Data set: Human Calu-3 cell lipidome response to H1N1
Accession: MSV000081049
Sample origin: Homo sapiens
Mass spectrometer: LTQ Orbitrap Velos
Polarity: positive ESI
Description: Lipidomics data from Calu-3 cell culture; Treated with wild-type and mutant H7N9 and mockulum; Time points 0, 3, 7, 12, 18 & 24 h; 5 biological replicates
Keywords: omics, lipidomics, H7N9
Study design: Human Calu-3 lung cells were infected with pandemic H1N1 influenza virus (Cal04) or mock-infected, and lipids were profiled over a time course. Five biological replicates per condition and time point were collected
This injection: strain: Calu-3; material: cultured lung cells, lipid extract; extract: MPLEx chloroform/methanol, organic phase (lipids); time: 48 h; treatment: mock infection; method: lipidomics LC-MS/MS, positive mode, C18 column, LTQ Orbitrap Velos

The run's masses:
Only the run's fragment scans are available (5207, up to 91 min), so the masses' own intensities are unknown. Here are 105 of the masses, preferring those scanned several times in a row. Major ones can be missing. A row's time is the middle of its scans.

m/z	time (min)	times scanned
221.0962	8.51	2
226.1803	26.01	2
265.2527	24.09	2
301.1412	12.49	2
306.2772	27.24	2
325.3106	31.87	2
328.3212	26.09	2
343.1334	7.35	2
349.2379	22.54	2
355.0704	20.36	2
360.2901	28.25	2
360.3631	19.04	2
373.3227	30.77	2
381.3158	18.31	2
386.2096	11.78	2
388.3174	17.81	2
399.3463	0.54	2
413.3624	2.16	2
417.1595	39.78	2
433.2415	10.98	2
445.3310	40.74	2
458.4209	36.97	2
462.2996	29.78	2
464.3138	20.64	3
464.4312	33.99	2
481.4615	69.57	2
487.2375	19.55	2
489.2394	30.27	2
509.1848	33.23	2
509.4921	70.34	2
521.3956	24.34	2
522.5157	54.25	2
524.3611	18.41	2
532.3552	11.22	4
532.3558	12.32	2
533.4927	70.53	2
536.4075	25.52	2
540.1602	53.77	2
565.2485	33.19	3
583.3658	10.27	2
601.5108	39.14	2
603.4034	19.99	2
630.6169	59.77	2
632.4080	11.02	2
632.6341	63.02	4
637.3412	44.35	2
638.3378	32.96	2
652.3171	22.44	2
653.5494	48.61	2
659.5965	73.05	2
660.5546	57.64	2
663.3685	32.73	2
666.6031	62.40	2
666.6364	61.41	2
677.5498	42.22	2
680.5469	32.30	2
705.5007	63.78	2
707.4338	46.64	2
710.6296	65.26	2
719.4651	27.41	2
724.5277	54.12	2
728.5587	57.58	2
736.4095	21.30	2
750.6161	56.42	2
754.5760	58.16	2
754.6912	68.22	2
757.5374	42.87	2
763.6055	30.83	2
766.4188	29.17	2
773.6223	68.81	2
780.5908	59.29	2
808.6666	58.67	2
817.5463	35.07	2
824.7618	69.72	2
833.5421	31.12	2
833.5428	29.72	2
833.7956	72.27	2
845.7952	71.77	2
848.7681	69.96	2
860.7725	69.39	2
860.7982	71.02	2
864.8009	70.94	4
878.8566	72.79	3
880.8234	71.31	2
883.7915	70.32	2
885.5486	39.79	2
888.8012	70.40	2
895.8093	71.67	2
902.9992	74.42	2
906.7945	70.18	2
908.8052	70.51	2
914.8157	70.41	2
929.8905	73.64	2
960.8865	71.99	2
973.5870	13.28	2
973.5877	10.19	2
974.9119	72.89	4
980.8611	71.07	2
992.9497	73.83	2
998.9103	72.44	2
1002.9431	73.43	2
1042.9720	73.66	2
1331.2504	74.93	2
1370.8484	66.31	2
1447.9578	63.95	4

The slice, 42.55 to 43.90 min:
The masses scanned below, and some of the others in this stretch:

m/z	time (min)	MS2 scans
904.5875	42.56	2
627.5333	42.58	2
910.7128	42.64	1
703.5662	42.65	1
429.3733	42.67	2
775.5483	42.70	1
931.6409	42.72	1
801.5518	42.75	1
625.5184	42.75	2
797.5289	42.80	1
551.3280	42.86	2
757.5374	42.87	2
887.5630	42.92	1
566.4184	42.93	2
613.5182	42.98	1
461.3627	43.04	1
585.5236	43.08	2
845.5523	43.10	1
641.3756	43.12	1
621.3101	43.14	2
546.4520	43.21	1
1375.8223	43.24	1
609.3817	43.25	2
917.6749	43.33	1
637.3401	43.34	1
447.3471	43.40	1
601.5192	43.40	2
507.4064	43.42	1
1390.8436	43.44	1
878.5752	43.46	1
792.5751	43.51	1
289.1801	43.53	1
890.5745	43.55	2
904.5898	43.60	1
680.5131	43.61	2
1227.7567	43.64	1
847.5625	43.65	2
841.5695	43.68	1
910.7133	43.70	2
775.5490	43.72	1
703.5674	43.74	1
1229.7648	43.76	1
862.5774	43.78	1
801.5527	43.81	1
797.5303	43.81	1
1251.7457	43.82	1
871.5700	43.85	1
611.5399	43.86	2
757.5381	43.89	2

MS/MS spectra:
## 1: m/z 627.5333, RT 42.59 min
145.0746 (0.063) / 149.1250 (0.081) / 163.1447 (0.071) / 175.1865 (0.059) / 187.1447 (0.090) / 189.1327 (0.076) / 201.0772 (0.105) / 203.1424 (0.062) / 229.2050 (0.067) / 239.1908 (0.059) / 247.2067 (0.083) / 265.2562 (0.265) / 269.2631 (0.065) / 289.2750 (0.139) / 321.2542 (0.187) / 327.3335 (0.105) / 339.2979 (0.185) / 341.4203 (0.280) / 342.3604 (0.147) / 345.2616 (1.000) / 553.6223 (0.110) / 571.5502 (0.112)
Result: Ion formula C41H71O4+; adduct and structure open. A better scan would help confirm this. Much of the strong signal is not assigned to this ion.

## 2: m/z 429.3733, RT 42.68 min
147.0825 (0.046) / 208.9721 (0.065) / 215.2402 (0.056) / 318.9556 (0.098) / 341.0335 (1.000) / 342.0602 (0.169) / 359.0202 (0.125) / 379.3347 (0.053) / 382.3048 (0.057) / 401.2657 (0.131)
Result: Ion formula C29H49O2+; adduct and structure open. A better scan would help confirm this. Much of the strong signal is not assigned to this ion.

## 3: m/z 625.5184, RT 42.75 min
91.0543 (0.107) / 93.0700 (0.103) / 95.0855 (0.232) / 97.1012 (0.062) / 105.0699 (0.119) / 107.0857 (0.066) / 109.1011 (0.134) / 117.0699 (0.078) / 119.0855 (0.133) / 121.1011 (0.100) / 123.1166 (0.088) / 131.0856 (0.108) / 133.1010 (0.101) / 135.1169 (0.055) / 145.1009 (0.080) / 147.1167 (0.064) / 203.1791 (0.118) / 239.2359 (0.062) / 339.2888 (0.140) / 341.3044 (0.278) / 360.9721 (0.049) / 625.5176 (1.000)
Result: Ion formula probably C41H69O4+.
Peak formulas, by exact mass: m/z 625.5176 C41H69O4+ precursor; m/z 341.3044 C21H41O3+; m/z 339.2888 C21H39O3+; m/z 239.2359 C16H31O+; m/z 203.1791 C15H23+; m/z 147.1167 C11H15+; m/z 145.1009 C11H13+; m/z 135.1169 C10H15+; m/z 133.1010 C10H13+; m/z 131.0856 C10H11+; m/z 123.1166 C9H15+; m/z 121.1011 C9H13+; m/z 119.0855 C9H11+; m/z 117.0699 C9H9+; m/z 109.1011 C8H13+; m/z 107.0857 C8H11+; m/z 105.0699 C8H9+; m/z 97.1012 C7H13+; m/z 95.0855 C7H11+; m/z 93.0700 C7H9+; m/z 91.0543 C7H7+

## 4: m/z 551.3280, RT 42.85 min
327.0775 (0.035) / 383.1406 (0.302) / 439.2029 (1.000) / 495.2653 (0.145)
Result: [M+H]+ of C34H47O4P; best candidate, uncertain: bis(2,4-ditert-butylphenyl) phenyl phosphate, CC(C)(C)c1ccc(OP(=O)(Oc2ccccc2)Oc2ccc(C(C)(C)C)cc2C(C)(C)C)c(C(C)(C)C)c1. Likely class: Organic phosphoric acids and derivatives.
Possible structures for C34H47O4P [M+H]+ (probability): 0.55 bis(2,4-ditert-butylphenyl) phenyl phosphate, CC(C)(C)c1ccc(OP(=O)(Oc2ccccc2)Oc2ccc(C(C)(C)C)cc2C(C)(C)C)c(C(C)(C)C)c1; 0.45 not listed
Peak formulas, by exact mass: m/z 495.2653 C30H40O4P+; m/z 439.2029 C26H32O4P+; m/z 383.1406 C22H24O4P+

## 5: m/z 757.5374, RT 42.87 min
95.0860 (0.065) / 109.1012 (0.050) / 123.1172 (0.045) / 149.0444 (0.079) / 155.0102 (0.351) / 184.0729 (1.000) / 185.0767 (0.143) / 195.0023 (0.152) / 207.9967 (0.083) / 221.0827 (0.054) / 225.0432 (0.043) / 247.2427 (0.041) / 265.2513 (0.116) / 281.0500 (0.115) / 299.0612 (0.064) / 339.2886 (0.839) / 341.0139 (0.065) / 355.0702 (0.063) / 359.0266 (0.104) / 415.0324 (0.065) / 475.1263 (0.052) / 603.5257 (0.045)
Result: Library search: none. Formula: undetermined. By mass alone: 109.1012 C8H13+, 95.0860 C7H11+.

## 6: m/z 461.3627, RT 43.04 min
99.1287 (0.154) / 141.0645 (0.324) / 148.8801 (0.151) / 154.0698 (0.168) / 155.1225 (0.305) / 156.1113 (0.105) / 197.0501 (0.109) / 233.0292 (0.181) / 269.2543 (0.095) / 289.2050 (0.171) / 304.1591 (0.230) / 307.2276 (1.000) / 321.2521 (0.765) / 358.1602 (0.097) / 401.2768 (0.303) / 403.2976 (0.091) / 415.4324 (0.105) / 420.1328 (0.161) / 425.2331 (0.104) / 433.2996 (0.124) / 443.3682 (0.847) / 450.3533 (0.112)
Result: Ion formula probably C29H49O4+. Much of the strong signal is not assigned to this ion.

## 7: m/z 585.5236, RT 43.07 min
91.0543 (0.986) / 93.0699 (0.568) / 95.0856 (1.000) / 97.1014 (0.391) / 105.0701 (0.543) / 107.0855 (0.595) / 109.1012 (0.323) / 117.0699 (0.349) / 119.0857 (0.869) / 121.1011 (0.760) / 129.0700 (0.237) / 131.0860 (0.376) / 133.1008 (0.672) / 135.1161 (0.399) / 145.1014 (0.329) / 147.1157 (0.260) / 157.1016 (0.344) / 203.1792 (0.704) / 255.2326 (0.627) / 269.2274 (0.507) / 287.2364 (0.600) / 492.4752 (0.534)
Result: C39H69O3+; most likely C39H68O3 as [M+H]+. No structure assigned.
Possible structures for C39H68O3 [M+H]+ (probability): 0.23 nonadecanoyl (5Z,8Z,11Z,14Z)-icosa-5,8,11,14-tetraenoate, CCCCCC=CCC=CCC=CCC=CCCCC(=O)OC(=O)CCCCCCCCCCCCCCCCCC; 0.03 CCCCCC=CCC=CCC=CCC=CCCCC(=O)OCC(=O)CCCCCCCCCCCCCCCCC (in silico); 0.74 not listed
Peak formulas, by exact mass: m/z 287.2364 C20H31O+; m/z 269.2274 C20H29+; m/z 255.2326 C16H31O2+; m/z 203.1792 C15H23+; m/z 157.1016 C12H13+; m/z 145.1014 C11H13+; m/z 135.1161 C10H15+; m/z 133.1008 C10H13+; m/z 131.0860 C10H11+; m/z 129.0700 C10H9+; m/z 121.1011 C9H13+; m/z 119.0857 C9H11+; m/z 117.0699 C9H9+; m/z 109.1012 C8H13+; m/z 107.0855 C8H11+; m/z 105.0701 C8H9+; m/z 97.1014 C7H13+; m/z 95.0856 C7H11+; m/z 93.0699 C7H9+; m/z 91.0543 C7H7+

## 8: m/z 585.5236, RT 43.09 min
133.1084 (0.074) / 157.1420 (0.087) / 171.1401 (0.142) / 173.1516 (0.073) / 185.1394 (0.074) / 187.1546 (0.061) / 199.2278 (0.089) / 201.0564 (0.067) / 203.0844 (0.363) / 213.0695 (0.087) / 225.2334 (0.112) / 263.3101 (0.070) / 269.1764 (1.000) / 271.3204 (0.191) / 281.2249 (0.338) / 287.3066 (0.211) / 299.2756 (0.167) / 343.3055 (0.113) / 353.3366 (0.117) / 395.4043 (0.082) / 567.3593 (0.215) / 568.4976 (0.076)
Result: Ion formula probably C39H69O3+. A better scan would help confirm this.

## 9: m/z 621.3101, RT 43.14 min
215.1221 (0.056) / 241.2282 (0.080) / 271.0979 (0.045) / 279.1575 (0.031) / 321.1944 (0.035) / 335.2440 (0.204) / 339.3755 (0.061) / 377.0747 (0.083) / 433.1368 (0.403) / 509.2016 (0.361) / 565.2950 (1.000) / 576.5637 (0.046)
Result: Ion formula C33H51O7P2+; adduct and structure open. A better scan would help confirm this.

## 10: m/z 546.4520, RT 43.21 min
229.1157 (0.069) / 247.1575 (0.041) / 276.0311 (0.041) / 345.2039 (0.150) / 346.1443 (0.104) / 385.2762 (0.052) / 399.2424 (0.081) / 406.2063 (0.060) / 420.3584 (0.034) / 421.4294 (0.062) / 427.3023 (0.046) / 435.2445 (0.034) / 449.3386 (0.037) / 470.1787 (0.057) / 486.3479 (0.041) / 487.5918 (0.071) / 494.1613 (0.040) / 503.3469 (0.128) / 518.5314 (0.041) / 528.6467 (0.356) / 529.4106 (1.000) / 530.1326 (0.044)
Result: Ion formula probably C34H60NO4+.

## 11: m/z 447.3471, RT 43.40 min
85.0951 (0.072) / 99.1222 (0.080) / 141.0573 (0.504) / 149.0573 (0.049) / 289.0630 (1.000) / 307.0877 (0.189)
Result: Ion formula probably C28H47O4+. A better scan would help confirm this. Much of the strong signal is not assigned to this ion.

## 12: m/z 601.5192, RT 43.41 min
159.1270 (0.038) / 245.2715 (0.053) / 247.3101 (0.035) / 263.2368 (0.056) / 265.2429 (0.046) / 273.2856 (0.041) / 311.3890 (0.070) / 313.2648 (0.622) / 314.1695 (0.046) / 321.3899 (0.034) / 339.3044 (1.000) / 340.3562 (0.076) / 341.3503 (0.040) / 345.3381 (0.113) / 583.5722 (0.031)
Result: Ion formula probably C39H69O4+.
Peak formulas, by exact mass: m/z 339.3044 C25H39+; m/z 263.2368 C18H31O+

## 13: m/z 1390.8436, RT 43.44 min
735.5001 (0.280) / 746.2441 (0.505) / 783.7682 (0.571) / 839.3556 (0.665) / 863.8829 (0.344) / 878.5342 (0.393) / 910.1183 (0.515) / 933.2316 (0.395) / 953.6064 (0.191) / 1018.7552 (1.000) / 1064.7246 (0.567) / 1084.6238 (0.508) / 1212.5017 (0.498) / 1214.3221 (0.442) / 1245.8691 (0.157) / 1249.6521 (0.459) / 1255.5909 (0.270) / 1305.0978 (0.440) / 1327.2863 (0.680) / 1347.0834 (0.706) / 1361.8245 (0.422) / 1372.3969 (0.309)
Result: Ion formula probably C66H124N3O27+. This ion alone may not settle the call. Much of the strong signal is not assigned to this ion.

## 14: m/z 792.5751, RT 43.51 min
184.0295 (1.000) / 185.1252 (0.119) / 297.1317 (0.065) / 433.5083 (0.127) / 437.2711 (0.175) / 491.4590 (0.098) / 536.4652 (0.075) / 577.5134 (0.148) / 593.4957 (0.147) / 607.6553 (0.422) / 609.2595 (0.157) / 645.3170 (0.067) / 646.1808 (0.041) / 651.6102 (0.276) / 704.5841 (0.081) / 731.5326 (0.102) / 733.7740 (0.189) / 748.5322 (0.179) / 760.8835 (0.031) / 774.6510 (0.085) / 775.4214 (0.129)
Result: Ion formula probably C42H83NO10P+.

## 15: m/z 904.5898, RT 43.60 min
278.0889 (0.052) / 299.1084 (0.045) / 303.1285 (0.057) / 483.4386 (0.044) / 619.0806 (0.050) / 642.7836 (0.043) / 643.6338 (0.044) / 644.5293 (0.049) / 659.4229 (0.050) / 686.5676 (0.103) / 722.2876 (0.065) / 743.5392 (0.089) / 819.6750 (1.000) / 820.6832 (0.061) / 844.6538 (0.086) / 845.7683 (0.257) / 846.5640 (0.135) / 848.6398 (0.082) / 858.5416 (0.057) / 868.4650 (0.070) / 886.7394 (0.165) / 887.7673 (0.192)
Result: Ion formula probably C47H87NO13P+. A better scan would help confirm this. Much of the strong signal is not assigned to this ion.

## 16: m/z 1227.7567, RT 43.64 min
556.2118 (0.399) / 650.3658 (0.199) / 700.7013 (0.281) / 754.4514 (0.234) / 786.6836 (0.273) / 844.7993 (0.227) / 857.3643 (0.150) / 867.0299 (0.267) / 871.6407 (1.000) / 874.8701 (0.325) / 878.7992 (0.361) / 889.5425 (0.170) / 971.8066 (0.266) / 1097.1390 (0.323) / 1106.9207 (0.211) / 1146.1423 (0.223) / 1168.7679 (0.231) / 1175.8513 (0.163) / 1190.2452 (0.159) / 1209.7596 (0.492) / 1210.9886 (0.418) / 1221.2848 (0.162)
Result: Ion formula probably C60H111N2O23+. This ion alone may not settle the call.

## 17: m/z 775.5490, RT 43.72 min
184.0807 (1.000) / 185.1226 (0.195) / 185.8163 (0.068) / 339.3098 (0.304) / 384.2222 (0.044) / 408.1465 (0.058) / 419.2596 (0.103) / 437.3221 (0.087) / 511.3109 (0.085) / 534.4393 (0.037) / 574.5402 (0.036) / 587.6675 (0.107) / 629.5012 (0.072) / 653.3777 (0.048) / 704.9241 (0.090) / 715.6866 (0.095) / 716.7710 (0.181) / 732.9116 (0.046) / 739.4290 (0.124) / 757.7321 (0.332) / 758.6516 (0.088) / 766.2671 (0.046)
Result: Ion formula probably C42H80O10P+. This ion alone may not settle the call. Much of the strong signal is not assigned to this ion.

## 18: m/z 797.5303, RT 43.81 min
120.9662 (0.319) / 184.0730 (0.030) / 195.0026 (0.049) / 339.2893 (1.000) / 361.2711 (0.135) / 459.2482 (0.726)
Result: Ion formula probably C42H79NaO10P+.
Peak formulas, by exact mass: m/z 459.2482 C21H41NaO7P+; m/z 361.2711 C21H38NaO3+; m/z 339.2893 C21H39O3+; m/z 195.0026 C3H9NaO6P+

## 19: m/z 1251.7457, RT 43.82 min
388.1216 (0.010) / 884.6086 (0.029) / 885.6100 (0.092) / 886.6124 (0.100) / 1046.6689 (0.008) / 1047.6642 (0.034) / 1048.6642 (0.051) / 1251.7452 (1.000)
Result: Ion formula probably C60H110N2NaO23+. What was isolated is the M+2 isotope of that ion.

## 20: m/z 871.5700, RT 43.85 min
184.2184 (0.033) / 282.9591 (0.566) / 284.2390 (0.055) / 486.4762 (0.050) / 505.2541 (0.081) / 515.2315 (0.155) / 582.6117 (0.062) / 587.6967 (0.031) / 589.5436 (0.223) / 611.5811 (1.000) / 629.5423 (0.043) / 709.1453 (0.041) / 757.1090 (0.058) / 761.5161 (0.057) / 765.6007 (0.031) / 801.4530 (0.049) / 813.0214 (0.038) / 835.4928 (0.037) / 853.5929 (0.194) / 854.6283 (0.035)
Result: Ion formula probably C47H84O12P+. A better scan would help confirm this.

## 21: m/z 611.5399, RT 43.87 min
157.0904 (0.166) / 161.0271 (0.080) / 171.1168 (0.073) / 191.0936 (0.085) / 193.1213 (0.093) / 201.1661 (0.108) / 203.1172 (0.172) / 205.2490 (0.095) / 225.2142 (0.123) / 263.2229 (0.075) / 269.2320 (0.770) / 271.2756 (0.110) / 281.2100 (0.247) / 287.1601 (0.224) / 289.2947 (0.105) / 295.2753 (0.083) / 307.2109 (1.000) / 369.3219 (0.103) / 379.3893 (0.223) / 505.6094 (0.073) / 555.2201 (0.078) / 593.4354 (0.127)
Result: Ion formula probably C41H71O3+. Much of the strong signal is not assigned to this ion.

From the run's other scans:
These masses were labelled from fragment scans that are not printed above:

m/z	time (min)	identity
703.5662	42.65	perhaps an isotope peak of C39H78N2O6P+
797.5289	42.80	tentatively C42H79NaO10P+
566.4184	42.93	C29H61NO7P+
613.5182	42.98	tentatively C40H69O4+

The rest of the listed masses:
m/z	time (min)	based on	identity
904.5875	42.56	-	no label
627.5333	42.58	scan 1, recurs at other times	probably C41H71O4+ (the spectrum may be mixed) (perhaps background, or a peak's tail)
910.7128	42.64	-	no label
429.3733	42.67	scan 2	probably C29H49O2+ (the spectrum may be mixed)
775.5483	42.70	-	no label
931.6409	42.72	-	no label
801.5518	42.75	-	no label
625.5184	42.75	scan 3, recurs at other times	tentatively C41H69O4+ (perhaps background, or a peak's tail)
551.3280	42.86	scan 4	tentatively bis(2,4-ditert-butylphenyl) phenyl phosphate, C34H47O4P [M+H]+, usually a lab contaminant
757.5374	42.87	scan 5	no label
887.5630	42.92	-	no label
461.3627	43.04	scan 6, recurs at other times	tentatively C29H49O4+ (the spectrum may be mixed) (perhaps background, or a peak's tail)
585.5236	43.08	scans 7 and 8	probably C39H68O3 [M+H]+
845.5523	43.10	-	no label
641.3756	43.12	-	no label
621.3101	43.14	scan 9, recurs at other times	probably C33H51O7P2+ (perhaps background, or a peak's tail)
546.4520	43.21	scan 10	tentatively C34H60NO4+
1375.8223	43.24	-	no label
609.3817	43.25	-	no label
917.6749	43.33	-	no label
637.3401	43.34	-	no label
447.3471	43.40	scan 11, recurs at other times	tentatively C28H47O4+ (the spectrum may be mixed) (perhaps background, or a peak's tail)
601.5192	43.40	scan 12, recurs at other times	tentatively C39H69O4+ (perhaps background, or a peak's tail)
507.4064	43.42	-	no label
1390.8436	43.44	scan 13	tentatively C66H124N3O27+ (the spectrum may be mixed)
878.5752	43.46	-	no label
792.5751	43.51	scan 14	tentatively C42H83NO10P+
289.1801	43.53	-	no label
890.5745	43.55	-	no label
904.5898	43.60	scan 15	tentatively C47H87NO13P+ (the spectrum may be mixed)
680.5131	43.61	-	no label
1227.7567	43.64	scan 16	tentatively C60H111N2O23+
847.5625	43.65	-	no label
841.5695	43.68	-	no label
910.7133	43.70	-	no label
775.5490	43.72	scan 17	tentatively C42H80O10P+ (the spectrum may be mixed)
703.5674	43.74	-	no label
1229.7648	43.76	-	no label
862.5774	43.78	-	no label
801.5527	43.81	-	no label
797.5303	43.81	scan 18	tentatively C42H79NaO10P+
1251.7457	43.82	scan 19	perhaps an isotope peak of C60H110N2NaO23+
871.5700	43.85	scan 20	tentatively C47H84O12P+
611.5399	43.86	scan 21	tentatively C41H71O3+ (the spectrum may be mixed)
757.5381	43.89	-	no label